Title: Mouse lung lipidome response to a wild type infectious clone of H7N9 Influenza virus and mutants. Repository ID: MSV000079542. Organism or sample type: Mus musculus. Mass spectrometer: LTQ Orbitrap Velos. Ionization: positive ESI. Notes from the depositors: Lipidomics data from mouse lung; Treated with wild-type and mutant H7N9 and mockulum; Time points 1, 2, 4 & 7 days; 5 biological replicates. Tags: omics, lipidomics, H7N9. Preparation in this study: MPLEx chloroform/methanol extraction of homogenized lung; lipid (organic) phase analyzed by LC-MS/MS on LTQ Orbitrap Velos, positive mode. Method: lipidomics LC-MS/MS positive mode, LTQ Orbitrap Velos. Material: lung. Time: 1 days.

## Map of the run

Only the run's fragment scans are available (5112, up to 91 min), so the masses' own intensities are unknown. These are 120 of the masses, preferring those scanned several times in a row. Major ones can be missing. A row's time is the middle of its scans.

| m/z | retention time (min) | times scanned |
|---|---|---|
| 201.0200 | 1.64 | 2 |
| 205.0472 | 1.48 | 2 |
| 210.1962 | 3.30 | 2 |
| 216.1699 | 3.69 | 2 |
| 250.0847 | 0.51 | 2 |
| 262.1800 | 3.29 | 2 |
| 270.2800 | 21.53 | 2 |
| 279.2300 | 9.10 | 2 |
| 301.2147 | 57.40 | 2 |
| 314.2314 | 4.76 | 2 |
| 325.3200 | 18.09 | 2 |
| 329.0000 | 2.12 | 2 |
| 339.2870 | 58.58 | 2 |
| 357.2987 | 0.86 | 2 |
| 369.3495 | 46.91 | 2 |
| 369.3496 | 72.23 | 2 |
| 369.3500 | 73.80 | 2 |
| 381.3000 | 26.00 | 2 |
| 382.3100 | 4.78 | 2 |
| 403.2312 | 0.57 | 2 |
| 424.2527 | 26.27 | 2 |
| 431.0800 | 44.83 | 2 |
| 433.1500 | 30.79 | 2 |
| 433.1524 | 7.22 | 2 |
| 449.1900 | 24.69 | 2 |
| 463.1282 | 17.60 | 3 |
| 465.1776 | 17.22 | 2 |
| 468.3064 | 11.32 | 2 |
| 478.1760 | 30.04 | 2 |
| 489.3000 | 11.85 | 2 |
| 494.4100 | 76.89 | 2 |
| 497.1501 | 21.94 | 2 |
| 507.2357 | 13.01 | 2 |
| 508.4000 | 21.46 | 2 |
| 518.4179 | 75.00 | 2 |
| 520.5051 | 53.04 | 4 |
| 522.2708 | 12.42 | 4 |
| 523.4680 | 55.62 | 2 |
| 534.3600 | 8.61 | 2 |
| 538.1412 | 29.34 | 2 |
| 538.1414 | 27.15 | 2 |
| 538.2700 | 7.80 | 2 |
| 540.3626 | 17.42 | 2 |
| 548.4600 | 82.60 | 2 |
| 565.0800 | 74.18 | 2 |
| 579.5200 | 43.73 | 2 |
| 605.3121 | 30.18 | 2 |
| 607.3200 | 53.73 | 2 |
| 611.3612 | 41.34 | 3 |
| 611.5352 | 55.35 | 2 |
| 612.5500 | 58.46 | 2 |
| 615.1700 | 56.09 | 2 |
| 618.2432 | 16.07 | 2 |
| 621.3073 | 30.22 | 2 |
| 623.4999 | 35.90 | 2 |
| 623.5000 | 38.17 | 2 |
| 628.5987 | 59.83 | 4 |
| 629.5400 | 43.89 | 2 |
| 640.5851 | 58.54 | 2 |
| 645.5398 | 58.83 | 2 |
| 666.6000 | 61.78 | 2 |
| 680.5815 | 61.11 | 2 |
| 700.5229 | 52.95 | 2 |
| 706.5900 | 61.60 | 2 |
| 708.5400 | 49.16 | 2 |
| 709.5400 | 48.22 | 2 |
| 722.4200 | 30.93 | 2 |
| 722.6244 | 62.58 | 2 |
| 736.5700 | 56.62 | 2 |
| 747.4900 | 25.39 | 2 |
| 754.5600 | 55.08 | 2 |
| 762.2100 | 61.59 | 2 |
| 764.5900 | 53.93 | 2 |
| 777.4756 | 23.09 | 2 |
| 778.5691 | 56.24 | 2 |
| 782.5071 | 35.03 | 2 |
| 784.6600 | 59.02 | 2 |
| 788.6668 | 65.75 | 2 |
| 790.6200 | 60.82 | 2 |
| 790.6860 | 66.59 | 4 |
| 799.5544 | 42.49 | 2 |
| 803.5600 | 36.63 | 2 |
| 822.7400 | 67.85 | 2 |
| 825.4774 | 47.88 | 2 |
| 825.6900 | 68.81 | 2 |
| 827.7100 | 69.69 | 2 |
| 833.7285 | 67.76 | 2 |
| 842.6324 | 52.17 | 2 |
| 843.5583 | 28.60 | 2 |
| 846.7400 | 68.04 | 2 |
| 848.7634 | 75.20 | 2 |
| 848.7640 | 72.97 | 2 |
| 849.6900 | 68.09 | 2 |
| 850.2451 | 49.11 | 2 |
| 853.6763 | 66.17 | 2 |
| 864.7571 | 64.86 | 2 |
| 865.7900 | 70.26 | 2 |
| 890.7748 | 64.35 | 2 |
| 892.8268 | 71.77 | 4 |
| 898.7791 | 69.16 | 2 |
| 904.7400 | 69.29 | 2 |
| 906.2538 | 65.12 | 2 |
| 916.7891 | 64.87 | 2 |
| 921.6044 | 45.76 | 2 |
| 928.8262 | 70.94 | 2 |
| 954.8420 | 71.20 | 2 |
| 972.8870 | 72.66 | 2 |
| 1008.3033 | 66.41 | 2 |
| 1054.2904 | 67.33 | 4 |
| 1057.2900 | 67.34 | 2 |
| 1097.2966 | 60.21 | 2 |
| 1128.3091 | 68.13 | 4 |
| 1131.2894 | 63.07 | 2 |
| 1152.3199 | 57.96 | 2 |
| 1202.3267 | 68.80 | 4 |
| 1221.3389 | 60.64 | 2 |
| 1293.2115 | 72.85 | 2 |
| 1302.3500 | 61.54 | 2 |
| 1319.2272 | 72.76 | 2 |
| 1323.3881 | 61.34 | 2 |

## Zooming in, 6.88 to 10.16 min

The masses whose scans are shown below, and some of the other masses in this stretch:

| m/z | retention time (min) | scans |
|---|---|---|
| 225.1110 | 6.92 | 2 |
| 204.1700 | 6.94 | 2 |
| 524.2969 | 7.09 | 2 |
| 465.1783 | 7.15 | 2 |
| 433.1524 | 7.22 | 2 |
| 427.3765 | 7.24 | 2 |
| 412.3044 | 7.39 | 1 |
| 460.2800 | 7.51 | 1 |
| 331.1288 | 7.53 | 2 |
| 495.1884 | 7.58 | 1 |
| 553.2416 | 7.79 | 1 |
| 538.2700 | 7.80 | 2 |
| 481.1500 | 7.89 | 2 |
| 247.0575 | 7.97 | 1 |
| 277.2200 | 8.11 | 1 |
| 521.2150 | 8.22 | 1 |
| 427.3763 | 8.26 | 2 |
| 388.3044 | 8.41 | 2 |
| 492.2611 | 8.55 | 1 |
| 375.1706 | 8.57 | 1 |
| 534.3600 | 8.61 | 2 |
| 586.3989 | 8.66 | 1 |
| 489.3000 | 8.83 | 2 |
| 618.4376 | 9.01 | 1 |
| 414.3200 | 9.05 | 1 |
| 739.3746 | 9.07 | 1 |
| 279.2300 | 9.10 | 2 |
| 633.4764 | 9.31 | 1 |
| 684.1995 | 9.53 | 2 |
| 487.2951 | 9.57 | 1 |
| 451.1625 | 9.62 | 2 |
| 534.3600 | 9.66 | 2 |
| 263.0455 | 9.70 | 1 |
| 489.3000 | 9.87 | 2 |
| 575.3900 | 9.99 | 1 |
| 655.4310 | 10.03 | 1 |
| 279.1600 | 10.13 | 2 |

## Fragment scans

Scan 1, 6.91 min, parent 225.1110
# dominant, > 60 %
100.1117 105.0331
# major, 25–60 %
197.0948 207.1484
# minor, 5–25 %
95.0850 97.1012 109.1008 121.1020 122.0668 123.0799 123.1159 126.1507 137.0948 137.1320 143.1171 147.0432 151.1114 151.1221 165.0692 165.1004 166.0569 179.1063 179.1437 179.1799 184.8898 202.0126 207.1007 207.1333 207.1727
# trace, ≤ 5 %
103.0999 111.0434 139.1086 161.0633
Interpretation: Best ion formula, uncertain: C12H17O4+.

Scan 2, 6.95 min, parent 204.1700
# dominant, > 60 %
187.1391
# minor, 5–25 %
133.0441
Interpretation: The ion is C9H22N3O2+. This scan alone may not settle the call. Some main peaks are unassigned, so the spectrum may be mixed.

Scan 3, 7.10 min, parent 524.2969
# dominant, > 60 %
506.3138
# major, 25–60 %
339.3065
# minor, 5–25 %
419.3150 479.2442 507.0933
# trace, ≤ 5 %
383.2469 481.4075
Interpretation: The ion is C24H47NO9P+. This scan alone may not settle the call. Some main peaks are unassigned, so the spectrum may be mixed.

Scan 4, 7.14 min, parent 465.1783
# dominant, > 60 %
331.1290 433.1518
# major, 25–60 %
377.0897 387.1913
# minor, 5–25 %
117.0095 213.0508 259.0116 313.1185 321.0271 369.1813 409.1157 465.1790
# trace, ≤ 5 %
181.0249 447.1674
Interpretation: Precursor loses CH4O to 433.1518, C4H8 to 409.1157.

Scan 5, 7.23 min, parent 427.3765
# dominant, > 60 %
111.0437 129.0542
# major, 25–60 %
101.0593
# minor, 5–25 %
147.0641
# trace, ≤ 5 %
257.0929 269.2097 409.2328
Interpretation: C26H51O4+; most likely C26H50O4 as [M+H]+. No structure assigned. Likely class: Fatty Acyls.
Ranked candidates for C26H50O4 [M+H]+: bis(8-methylnonyl) hexanedioate, CC(C)CCCCCCCOC(=O)CCCCC(=O)OCCCCCCCC(C)C 0.21; didecyl hexanedioate, CCCCCCCCCCOC(=O)CCCCC(=O)OCCCCCCCCCC 0.08; bis(5-methyl-2-propan-2-ylhexyl) hexanedioate, CC(C)CCC(COC(=O)CCCCC(=O)OCC(CCC(C)C)C(C)C)C(C)C 0.03; other 0.68
Assigned peaks: 101.0593 C5H9O2+; 111.0437 C6H7O2+; 129.0542 C6H9O3+; 147.0641 C6H11O4+; 269.2097 C16H29O3+ (loss of C10H22O)

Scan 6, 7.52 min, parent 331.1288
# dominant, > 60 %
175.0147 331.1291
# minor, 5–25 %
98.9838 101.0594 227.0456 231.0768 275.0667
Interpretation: Best ion formula, uncertain: C15H24O6P+.
Ranked candidates for C15H23O6P [M+H]+: CCCCOP(=O)(OCC1(CO)COC1)Oc1ccccc1 (in silico) 0.15; other 0.85
Assigned peaks: 98.9838 H4O4P+; 101.0594 C5H9O2+; 175.0147 C6H8O4P+ (loss of C9H16O2); 227.0456 C10H12O4P+ (loss of C5H12O2); 231.0768 C10H16O4P+ (loss of C5H8O2); 275.0667 C11H16O6P+ (loss of C4H8); 331.1291 precursor

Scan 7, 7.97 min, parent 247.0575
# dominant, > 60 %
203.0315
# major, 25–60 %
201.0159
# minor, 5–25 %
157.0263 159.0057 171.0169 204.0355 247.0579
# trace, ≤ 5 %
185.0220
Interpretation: Candidate ion formulas, none certain: C7H12N4O4P+, score 0.56. Top candidate: [M+H]+ of C7H11N4O4P. If C7H12N4O4P+: assigned ions: 203.0315 C5H8N4O3P+, 201.0159 C5H6N4O3P+. Precursor loses C2H6O to 201.0159.

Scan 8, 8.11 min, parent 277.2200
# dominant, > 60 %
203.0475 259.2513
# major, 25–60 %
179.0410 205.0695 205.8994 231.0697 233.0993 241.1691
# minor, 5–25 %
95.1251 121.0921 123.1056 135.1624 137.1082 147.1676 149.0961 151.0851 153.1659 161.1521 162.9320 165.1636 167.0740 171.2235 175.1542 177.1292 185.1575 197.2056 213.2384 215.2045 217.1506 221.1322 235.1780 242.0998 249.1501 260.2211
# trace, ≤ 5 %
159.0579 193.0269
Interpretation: Small ions: 161.1521 C9H21O2+.

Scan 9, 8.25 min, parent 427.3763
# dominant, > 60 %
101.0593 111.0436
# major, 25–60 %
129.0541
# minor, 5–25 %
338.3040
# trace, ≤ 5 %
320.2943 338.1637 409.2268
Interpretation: C26H51O4+; most likely C26H50O4 as [M+H]+. No structure assigned.
Ranked candidates for C26H50O4 [M+H]+: bis(8-methylnonyl) hexanedioate, CC(C)CCCCCCCOC(=O)CCCCC(=O)OCCCCCCCC(C)C 0.21; didecyl hexanedioate, CCCCCCCCCCOC(=O)CCCCC(=O)OCCCCCCCCCC 0.08; bis(5-methyl-2-propan-2-ylhexyl) hexanedioate, CC(C)CCC(COC(=O)CCCCC(=O)OCC(CCC(C)C)C(C)C)C(C)C 0.03; other 0.68
Assigned peaks: 101.0593 C5H9O2+; 111.0436 C6H7O2+; 129.0541 C6H9O3+

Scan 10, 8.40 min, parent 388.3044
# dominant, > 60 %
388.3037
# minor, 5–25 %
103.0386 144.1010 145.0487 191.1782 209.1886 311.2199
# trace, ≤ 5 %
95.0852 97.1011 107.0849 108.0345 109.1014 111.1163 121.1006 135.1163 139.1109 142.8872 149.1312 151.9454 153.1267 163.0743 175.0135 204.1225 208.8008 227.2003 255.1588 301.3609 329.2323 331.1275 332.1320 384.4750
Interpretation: A weak lead: CAR 14:0;O, C21H41NO5, [M+H]+.
Assigned peaks: 95.0852 C7H11+; 97.1011 C7H13+; 103.0386 C4H7O3+; 107.0849 C8H11+; 109.1014 C8H13+; 111.1163 C8H15+; 121.1006 C9H13+; 135.1163 C10H15+; 139.1109 C9H15O+; 144.1010 C7H14NO2+; 145.0487 C6H9O4+; 149.1312 C11H17+; 153.1267 C10H17O+; 163.0743 C10H11O2+; 191.1782 C14H23+; 204.1225 C9H18NO4+ (loss of C12H24O); 209.1886 C14H25O+ (loss of C7H17NO4); 227.2003 C14H27O2+ (loss of C7H15NO3); 311.2199 C18H31O4+; 329.2323 C18H33O5+ (loss of C3H9N); 388.3037 precursor

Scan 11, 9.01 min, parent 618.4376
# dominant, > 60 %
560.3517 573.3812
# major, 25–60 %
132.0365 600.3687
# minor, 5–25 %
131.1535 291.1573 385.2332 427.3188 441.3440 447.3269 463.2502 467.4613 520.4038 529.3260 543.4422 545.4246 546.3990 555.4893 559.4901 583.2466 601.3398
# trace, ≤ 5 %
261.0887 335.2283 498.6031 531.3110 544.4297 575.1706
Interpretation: Precursor loses C2H7N to 573.3812. Small ions: 131.1535 C7H19N2+.

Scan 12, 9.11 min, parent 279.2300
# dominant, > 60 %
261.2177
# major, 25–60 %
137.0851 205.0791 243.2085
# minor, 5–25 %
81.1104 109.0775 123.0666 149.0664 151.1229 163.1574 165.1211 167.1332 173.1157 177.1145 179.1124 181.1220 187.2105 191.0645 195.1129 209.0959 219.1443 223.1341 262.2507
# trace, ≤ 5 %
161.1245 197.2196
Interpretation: C18H31O2+; most likely C18H30O2 as [M+H]+. No structure assigned. Some main peaks are unassigned, so the spectrum may be mixed.

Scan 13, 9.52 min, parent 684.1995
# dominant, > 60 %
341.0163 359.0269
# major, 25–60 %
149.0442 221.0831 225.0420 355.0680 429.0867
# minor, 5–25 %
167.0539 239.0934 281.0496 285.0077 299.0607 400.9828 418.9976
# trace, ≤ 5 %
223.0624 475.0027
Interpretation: Likely siloxane background ion.

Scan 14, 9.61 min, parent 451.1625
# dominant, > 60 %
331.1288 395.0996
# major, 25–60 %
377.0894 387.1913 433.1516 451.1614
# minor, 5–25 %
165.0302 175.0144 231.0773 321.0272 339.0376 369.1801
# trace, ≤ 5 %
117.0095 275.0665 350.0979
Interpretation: Candidate ion formulas, none certain: C25H29ClNaO4+, score 0.10; C21H28N2O7P+, score 0.10. Precursor loses H2O to 433.1516, C4H8 to 395.0996.

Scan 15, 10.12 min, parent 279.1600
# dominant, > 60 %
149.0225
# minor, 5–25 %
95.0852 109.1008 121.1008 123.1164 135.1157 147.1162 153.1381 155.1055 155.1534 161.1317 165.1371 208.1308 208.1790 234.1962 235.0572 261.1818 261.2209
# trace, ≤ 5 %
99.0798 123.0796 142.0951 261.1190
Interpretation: Small ions: 165.1371 C10H17N2+, 161.1317 C12H17+, 153.1381 C9H17N2+, 147.1162 C11H15+, 135.1157 C10H15+, 123.1164 C9H15+, 121.1008 C9H13+, 109.1008 C8H13+, 95.0852 C7H11+.

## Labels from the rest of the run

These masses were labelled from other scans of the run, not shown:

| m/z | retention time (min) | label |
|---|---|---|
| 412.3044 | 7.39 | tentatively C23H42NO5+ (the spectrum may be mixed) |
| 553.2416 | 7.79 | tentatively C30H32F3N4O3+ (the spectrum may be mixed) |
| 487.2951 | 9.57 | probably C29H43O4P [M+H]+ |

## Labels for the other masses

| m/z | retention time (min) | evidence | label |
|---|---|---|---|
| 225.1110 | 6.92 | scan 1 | tentatively C12H17O4+ |
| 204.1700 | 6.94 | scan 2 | probably C9H22N3O2+ (the spectrum may be mixed) |
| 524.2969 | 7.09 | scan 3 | probably C24H47NO9P+ (the spectrum may be mixed) |
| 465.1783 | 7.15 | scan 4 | not assigned |
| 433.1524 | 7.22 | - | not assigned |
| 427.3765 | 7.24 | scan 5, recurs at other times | probably C26H50O4 [M+H]+ (perhaps background, or a peak's tail) |
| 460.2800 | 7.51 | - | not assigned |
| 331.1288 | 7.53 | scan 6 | tentatively C15H24O6P+ |
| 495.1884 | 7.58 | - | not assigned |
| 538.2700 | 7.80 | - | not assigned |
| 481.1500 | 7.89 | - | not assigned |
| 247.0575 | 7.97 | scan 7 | not assigned |
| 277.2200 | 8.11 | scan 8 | not assigned |
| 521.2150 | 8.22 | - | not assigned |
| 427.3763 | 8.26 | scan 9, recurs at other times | probably C26H50O4 [M+H]+ (perhaps background, or a peak's tail) |
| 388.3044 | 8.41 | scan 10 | tentatively CAR 14:0;O, C21H41NO5 [M+H]+ |
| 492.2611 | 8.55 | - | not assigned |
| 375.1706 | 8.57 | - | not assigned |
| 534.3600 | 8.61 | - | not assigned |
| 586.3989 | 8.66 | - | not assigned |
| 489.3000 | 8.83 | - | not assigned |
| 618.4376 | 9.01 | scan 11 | not assigned |
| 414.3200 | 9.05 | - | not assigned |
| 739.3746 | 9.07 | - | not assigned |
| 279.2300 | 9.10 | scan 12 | probably C18H30O2 [M+H]+ (the spectrum may be mixed) |
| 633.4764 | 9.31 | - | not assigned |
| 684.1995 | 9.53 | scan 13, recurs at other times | probably a siloxane background ion (perhaps background, or a peak's tail) |
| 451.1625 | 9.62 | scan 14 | not assigned |
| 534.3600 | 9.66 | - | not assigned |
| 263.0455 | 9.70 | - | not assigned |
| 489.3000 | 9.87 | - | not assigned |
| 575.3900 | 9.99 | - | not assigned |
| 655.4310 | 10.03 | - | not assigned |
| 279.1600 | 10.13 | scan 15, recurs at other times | not assigned (perhaps background, or a peak's tail) |